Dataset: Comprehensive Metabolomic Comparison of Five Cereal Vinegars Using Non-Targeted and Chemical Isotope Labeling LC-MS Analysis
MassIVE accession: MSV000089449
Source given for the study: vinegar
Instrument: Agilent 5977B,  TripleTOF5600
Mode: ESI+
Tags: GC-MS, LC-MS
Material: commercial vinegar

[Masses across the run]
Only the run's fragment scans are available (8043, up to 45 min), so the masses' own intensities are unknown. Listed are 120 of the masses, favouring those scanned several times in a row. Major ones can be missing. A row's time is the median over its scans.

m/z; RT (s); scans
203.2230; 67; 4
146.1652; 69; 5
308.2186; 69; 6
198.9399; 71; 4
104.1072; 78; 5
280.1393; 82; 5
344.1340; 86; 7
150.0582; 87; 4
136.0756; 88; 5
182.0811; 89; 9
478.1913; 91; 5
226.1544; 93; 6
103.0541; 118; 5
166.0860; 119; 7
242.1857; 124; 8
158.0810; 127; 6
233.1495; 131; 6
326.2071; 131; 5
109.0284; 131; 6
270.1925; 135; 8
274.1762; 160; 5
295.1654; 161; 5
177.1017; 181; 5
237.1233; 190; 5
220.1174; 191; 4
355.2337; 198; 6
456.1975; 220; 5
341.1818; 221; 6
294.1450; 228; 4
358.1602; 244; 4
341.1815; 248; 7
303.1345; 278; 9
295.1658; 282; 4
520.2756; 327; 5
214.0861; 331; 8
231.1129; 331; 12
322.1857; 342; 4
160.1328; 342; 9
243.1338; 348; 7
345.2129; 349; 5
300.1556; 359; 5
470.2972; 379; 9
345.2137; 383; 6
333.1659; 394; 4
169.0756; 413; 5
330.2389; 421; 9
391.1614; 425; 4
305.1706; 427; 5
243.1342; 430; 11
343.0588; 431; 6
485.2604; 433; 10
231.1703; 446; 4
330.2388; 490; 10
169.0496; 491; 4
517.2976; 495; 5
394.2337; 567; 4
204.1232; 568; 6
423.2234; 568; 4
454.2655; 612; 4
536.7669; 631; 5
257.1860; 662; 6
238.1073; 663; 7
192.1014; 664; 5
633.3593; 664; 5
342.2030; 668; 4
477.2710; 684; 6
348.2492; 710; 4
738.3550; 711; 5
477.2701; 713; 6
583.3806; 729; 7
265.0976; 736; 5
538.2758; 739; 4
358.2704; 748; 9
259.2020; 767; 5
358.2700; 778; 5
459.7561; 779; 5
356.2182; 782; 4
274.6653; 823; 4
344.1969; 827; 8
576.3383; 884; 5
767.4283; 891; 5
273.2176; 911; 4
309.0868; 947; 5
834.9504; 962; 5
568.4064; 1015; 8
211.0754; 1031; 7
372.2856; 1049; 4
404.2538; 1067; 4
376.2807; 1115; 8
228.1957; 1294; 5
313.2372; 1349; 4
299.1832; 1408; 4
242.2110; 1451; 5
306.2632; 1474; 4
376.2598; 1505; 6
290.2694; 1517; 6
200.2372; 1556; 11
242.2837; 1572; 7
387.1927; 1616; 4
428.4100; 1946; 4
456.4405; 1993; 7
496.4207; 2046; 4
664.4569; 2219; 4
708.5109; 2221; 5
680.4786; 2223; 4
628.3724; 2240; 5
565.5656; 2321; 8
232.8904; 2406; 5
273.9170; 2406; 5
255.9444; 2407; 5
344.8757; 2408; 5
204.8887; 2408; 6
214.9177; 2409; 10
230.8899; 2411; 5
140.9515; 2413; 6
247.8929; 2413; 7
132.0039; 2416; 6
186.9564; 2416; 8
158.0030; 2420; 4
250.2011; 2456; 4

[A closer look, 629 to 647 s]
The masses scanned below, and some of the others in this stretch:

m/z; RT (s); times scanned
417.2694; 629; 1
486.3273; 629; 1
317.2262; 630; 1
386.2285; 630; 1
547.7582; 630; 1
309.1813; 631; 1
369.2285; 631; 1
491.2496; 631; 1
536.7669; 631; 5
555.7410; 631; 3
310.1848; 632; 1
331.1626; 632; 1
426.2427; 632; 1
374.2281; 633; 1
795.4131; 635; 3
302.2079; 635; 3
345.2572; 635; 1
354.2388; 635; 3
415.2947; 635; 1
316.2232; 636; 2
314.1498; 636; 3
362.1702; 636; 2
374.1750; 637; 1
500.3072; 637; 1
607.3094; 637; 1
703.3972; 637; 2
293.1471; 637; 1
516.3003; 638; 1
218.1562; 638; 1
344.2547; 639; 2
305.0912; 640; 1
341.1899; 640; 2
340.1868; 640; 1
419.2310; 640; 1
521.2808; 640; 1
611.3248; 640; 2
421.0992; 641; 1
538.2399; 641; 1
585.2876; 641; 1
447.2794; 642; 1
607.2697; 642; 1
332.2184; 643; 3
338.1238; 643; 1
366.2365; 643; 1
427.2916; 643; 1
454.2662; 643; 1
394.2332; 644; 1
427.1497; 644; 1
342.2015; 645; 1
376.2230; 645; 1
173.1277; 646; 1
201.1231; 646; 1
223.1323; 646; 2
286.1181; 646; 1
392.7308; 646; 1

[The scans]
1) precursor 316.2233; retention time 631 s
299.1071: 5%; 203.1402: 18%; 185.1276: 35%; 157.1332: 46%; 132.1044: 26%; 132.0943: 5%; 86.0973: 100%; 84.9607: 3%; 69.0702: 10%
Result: Peaks explained: 157.1332 C8H17N2O+, 86.0973 C5H12N+. C15H30N3O4+; most likely C15H29N3O4 as [M+H]+. No structure assigned. (p = 1.00).
Ranked candidates for C15H29N3O4 [M+H]+: Leu-Ala-Leu, CC(C)CC(N)C(=O)NC(C)C(=O)NC(CC(C)C)C(=O)O: 0.13; other: 0.87

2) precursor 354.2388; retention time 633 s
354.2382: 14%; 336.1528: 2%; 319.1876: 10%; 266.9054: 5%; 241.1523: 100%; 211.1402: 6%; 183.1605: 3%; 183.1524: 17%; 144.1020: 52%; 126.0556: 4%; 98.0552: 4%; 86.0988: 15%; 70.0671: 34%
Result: The ion is C18H32N3O4+. A better scan would help confirm this. Much of the strong signal is not assigned to this ion.

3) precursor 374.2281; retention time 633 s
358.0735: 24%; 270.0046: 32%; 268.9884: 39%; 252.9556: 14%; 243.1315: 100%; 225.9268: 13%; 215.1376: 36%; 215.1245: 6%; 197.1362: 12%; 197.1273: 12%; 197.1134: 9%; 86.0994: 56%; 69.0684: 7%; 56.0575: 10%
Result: Tentative composition C17H32N3O6+. Much of the strong signal is not assigned to this ion.

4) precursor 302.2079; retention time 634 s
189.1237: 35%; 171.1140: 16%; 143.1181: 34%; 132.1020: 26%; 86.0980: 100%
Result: Peaks explained: 189.1237 C8H17N2O3+, 143.1181 C7H15N2O+. C14H28N3O4+; most likely C14H27N3O4 as [M+H]+. No structure assigned. (p = 0.98).
Ranked candidates for C14H27N3O4 [M+H]+: CC(C)CC(N)C(=O)NCC(=O)NC(CC(C)C)C(=O)O: 0.13; Leu-Gly-Ile, CCC(C)C(NC(=O)CNC(=O)C(N)CC(C)C)C(=O)O: 0.08; Ile-Gly-Leu, CCC(C)C(N)C(=O)NCC(=O)NC(CC(C)C)C(=O)O: 0.07; Ile-Gly-Ile, CCC(C)C(N)C(=O)NCC(=O)NC(C(=O)O)C(C)CC: 0.05; other: 0.67

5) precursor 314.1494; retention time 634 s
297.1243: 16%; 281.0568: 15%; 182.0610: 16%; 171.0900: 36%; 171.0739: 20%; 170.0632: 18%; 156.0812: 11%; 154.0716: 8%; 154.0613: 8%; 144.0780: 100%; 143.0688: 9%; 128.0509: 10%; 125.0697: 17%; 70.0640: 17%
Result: Assigned ions: 297.1243 C17H17N2O3+, 182.0610 C12H8NO+. C17H20N3O3+; most likely C17H19N3O3 as [M+H]+. No structure assigned. (p = 0.92).
Ranked candidates for C17H19N3O3 [M+H]+: O=C(O)C1CCCN1C(=O)C1Cc2c([nH]c3ccccc23)CN1 (in silico): 0.19; other: 0.81

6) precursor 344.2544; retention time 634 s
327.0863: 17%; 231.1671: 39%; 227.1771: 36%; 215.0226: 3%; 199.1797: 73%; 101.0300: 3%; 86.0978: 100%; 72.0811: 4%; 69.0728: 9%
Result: Tentative composition C17H34N3O4+. A better scan would help confirm this.

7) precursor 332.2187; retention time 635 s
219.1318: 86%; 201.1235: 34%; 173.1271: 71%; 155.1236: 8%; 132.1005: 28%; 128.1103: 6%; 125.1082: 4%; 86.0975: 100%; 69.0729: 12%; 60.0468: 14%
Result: Tentative composition C15H30N3O5+. A better scan would help confirm this.

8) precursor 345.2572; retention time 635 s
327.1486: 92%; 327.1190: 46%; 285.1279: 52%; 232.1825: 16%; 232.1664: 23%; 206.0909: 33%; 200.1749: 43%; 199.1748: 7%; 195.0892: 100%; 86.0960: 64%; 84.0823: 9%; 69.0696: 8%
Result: Tentative composition C17H34N3O4+. The selected precursor is its M+1 isotope peak.

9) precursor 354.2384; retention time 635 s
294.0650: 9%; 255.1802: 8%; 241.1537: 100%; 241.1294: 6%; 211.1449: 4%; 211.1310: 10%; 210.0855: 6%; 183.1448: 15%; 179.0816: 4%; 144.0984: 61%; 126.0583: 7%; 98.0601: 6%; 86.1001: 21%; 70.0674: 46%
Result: The ion is C18H32N3O4+. A better scan would help confirm this.

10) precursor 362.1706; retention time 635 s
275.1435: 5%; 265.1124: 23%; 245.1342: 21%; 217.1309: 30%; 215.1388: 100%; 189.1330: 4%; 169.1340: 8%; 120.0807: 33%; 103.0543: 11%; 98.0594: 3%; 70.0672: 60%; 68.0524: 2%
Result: Small ions: 169.1340 C9H17N2O+, 120.0807 C8H10N+, 103.0543 C8H7+. Possible markers: 120.0807 (phenylalanine immonium).

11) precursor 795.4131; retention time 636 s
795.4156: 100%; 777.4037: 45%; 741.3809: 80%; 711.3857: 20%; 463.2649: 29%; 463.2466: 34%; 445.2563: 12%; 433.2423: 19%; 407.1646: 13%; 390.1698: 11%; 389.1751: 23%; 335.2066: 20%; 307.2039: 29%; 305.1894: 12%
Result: Peaks explained: 777.4037 C39H62NaO14+, 463.2649 C24H40NaO7+, 307.2039 C20H28NaO+. Tentative composition C39H64NaO15+. (p = 0.56)

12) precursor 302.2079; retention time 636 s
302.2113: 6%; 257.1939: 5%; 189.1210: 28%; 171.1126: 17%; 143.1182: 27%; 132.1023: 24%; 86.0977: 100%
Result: Small ions: 143.1182 C7H15N2O+, 132.1023 C6H14NO2+.

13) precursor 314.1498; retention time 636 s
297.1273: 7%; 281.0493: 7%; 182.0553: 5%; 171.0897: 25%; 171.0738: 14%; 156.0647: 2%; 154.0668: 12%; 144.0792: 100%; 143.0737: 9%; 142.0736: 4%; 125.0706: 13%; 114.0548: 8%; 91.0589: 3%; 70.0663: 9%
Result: Candidate ion formulas, none certain: C17H20N3O3+ 0.93. The first would be C17H19N3O3 as [M+H]+. If C17H20N3O3+: peaks explained: 125.0706 C6H9N2O+, 114.0548 C5H8NO2+.

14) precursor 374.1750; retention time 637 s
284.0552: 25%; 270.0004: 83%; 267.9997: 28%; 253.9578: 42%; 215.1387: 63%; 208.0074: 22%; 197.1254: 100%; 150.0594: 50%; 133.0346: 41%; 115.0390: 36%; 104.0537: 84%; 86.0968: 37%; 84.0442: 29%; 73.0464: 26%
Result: Assigned product ions: 215.1387 C10H19N2O3+, 150.0594 C5H12NO2S+, 115.0390 C5H7O3+, 104.0537 C4H10NS+, 86.0968 C5H12N+, 84.0442 C4H6NO+. Tentative composition C16H28N3O5S+. Much of the strong signal is not assigned to this ion.

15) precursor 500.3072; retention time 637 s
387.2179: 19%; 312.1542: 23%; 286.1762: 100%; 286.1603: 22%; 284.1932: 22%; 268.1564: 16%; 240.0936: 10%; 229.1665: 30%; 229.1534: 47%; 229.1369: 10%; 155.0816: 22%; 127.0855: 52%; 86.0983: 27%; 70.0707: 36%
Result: Fragments: 312.1542 C14H22N3O5+, 286.1762 C13H24N3O4+, 286.1603 C9H24N3O7+, 284.1932 C9H26N5O5+, 229.1665 C10H21N4O2+, 155.0816 C7H11N2O2+. Tentative composition C23H42N5O7+. (p = 0.73).
Ranked candidates for C23H41N5O7 [M+H]+: CCC(C)C(NC(=O)C1CCCN1C(=O)CNC(=O)C(NC(=O)C(N)CC(C)C)C(C)O)C(=O)O (in silico): 0.10; CCC(C)C(N)C(=O)NC(C(=O)NCC(=O)N1CCCC1C(=O)NC(CC(C)C)C(=O)O)C(C)O (in silico): 0.04; other: 0.86

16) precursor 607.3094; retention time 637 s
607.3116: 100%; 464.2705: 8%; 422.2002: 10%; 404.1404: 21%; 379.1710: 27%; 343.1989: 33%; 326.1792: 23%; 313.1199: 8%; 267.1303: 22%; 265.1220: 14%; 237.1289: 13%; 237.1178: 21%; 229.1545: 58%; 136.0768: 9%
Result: Small ions: 136.0768 C8H10NO+. Possible markers: 136.0768 (tyrosine immonium).

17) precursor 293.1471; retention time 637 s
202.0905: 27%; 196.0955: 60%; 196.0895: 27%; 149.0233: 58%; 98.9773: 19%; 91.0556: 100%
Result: Tentative composition C13H22N2NaO4+. A better scan would help confirm this.

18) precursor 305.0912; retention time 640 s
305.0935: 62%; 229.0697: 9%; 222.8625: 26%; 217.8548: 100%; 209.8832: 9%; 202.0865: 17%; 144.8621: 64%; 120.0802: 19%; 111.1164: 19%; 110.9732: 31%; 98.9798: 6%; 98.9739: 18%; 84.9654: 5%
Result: Small ions: 120.0802 C8H10N+, 111.1164 C8H15+. Possible markers: 120.0802 (phenylalanine immonium).

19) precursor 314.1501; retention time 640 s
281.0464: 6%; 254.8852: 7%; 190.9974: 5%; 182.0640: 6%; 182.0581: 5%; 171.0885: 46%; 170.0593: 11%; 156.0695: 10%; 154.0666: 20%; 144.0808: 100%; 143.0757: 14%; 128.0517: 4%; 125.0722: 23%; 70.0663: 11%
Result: Candidate ion formulas, none certain: C15H25NO4P+ 0.19. Small ions: 144.0808 C10H10N+.

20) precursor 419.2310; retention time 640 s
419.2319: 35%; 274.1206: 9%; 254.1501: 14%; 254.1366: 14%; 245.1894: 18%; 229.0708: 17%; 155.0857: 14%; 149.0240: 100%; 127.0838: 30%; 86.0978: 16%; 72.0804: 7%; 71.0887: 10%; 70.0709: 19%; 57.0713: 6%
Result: Small ions: 155.0857 C12H11+, 72.0804 C4H10N+.

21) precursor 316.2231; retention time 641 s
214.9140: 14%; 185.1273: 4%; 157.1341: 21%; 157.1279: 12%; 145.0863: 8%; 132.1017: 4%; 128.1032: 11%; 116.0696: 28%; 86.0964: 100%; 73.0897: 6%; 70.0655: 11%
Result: Fragment formulas: 157.1341 C8H17N2O+, 86.0964 C5H12N+. C15H30N3O4+; most likely C15H29N3O4 as [M+H]+. No structure assigned. (p = 0.93)

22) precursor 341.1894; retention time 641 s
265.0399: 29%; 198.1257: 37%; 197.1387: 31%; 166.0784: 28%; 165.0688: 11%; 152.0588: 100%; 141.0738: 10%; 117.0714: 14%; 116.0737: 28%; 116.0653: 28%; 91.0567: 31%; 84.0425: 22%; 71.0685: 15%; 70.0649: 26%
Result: Tentative composition C16H26N3O5+. The selected precursor is its M+1 isotope peak.

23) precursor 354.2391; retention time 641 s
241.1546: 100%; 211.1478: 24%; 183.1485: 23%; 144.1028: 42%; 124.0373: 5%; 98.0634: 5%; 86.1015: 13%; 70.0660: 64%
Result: Assigned ions: 241.1546 C12H21N2O3+, 211.1478 C16H19+, 144.1028 C7H14NO2+, 70.0660 C4H8N+. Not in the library, but it fragments like diprotin A (CCC(C)C(N)C(=O)N1CCCC1C(=O)NC(C(=O)O)C(C)CC) offset by +12.0000 = +C. Formula C18H31N3O4, [M+H]+. The formula is firmer than the structure.

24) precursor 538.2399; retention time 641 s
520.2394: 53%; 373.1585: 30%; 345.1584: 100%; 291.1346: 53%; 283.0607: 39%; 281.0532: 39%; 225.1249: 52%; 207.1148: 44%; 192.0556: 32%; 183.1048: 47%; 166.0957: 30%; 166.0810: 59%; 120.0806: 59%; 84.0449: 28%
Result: Small ions: 120.0806 C8H10N+, 84.0449 C4H6NO+. Possible markers: 120.0806 (phenylalanine immonium), 84.0449 (glutamate or glutamine fragment).

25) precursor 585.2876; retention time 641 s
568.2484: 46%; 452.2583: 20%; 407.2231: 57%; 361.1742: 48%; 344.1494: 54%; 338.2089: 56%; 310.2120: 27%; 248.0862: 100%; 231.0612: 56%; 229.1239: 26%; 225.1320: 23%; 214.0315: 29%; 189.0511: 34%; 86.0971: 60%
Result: Assigned product ions: 338.2089 C17H28N3O4+, 231.0612 C8H11N2O6+, 86.0971 C5H12N+. Tentative composition C25H41N6O10+. (p = 0.60)

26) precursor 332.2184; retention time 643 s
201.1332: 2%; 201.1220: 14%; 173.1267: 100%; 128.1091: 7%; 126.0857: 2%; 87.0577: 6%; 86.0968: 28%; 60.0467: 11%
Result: Tentative composition C15H30N3O5+. A better scan would help confirm this. Much of the strong signal is not assigned to this ion.

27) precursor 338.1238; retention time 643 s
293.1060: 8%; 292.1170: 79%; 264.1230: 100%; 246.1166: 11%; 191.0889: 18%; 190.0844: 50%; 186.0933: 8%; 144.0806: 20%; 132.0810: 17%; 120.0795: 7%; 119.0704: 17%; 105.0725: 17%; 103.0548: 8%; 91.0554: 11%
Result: Candidate ion formulas, none certain: C16H20NO7+ 0.95. The first would be C16H19NO7 as [M+H]+. If C16H20NO7+: fragment formulas: 292.1170 C15H18NO5+, 264.1230 C14H18NO4+. Neutral losses: C2H2O3 to 264.1230.

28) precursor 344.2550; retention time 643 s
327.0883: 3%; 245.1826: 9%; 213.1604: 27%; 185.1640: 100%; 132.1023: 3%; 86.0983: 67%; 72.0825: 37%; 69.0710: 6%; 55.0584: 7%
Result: Tentative composition C17H34N3O4+. A better scan would help confirm this.

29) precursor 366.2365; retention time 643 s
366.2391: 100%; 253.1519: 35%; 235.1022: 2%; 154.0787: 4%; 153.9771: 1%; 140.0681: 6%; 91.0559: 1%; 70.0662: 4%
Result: [M+Na]+ of C17H33N3O4; a weak lead is Val-Leu-Ile, CCC(C)C(NC(=O)C(CC(C)C)NC(=O)C(N)C(C)C)C(=O)O or something close to it. This ion alone may not settle the call. (p = 0.51)

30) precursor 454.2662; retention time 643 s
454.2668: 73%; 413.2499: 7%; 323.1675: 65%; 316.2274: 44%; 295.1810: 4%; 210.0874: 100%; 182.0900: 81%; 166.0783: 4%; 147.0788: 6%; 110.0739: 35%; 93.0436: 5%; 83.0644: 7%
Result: Tentative composition C21H36N5O6+. This ion alone may not settle the call. (p = 0.57)

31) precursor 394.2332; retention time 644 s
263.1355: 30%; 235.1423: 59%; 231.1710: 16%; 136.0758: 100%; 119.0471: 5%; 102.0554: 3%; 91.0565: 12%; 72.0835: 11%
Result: Fragment formulas: 231.1710 C11H23N2O3+, 136.0758 C8H10NO+. C20H32N3O5+; most likely C20H31N3O5 as [M+H]+. No structure assigned. (p = 0.96).
Ranked candidates for C20H31N3O5 [M+H]+: Tyr-Val-Leu, CC(C)CC(NC(=O)C(NC(=O)C(N)Cc1ccc(O)cc1)C(C)C)C(=O)O: 0.11; Tyr-Val-Ile, CCC(C)C(NC(=O)C(NC(=O)C(N)Cc1ccc(O)cc1)C(C)C)C(=O)O: 0.07; other: 0.82

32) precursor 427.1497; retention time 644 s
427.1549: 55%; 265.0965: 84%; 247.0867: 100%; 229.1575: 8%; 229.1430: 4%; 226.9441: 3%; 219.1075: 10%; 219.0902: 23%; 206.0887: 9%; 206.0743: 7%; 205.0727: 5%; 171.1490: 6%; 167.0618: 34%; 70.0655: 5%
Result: Neutral losses: C6H10O5 to 265.0965, C6H12O6 to 247.0867.

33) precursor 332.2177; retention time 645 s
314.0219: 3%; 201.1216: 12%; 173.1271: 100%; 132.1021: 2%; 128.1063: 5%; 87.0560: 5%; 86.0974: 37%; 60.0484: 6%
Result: The ion is C15H30N3O5+. A better scan would help confirm this.

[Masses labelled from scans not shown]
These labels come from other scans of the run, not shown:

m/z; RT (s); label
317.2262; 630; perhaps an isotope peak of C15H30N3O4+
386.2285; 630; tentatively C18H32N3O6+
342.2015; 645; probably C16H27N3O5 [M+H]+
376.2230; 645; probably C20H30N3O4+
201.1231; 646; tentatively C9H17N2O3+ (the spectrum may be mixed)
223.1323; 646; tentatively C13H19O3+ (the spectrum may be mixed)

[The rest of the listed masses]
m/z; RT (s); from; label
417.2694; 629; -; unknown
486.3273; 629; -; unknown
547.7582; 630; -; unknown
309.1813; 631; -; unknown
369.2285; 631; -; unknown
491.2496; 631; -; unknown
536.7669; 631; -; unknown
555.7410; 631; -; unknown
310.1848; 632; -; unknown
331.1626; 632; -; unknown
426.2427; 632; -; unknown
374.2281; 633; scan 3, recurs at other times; tentatively C17H32N3O6+ (the spectrum may be mixed) (perhaps background, or a peak's tail)
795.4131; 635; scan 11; tentatively C39H64NaO15+
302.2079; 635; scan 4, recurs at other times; probably C14H27N3O4 [M+H]+ (perhaps background, or a peak's tail)
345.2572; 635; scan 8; perhaps an isotope peak of C17H34N3O4+
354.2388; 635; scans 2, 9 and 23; probably C18H31N3O4 [M+H]+
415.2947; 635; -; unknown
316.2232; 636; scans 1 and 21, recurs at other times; probably C15H29N3O4 [M+H]+ (perhaps background, or a peak's tail)
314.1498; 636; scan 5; probably C17H19N3O3 [M+H]+
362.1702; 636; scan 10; unknown
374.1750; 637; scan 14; tentatively C16H28N3O5S+ (the spectrum may be mixed)
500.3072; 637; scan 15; tentatively C23H42N5O7+
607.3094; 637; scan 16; unknown
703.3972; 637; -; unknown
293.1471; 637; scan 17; tentatively C13H22N2NaO4+
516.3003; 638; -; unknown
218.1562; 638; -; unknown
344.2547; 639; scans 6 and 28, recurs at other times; tentatively C17H34N3O4+ (perhaps background, or a peak's tail)
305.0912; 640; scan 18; unknown
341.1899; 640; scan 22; perhaps an isotope peak of C16H26N3O5+
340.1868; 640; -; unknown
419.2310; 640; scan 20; unknown
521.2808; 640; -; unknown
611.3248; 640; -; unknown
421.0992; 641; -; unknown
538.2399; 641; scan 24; unknown
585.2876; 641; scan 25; tentatively C25H41N6O10+
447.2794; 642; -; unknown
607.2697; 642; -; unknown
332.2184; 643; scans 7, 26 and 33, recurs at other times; tentatively C15H30N3O5+ (perhaps background, or a peak's tail)
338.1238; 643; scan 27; unknown
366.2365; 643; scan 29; tentatively Val-Leu-Ile or an isomer, C17H33N3O4 [M+Na]+
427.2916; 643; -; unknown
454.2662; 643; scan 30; tentatively C21H36N5O6+
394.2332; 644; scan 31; probably C20H31N3O5 [M+H]+
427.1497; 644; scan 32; unknown
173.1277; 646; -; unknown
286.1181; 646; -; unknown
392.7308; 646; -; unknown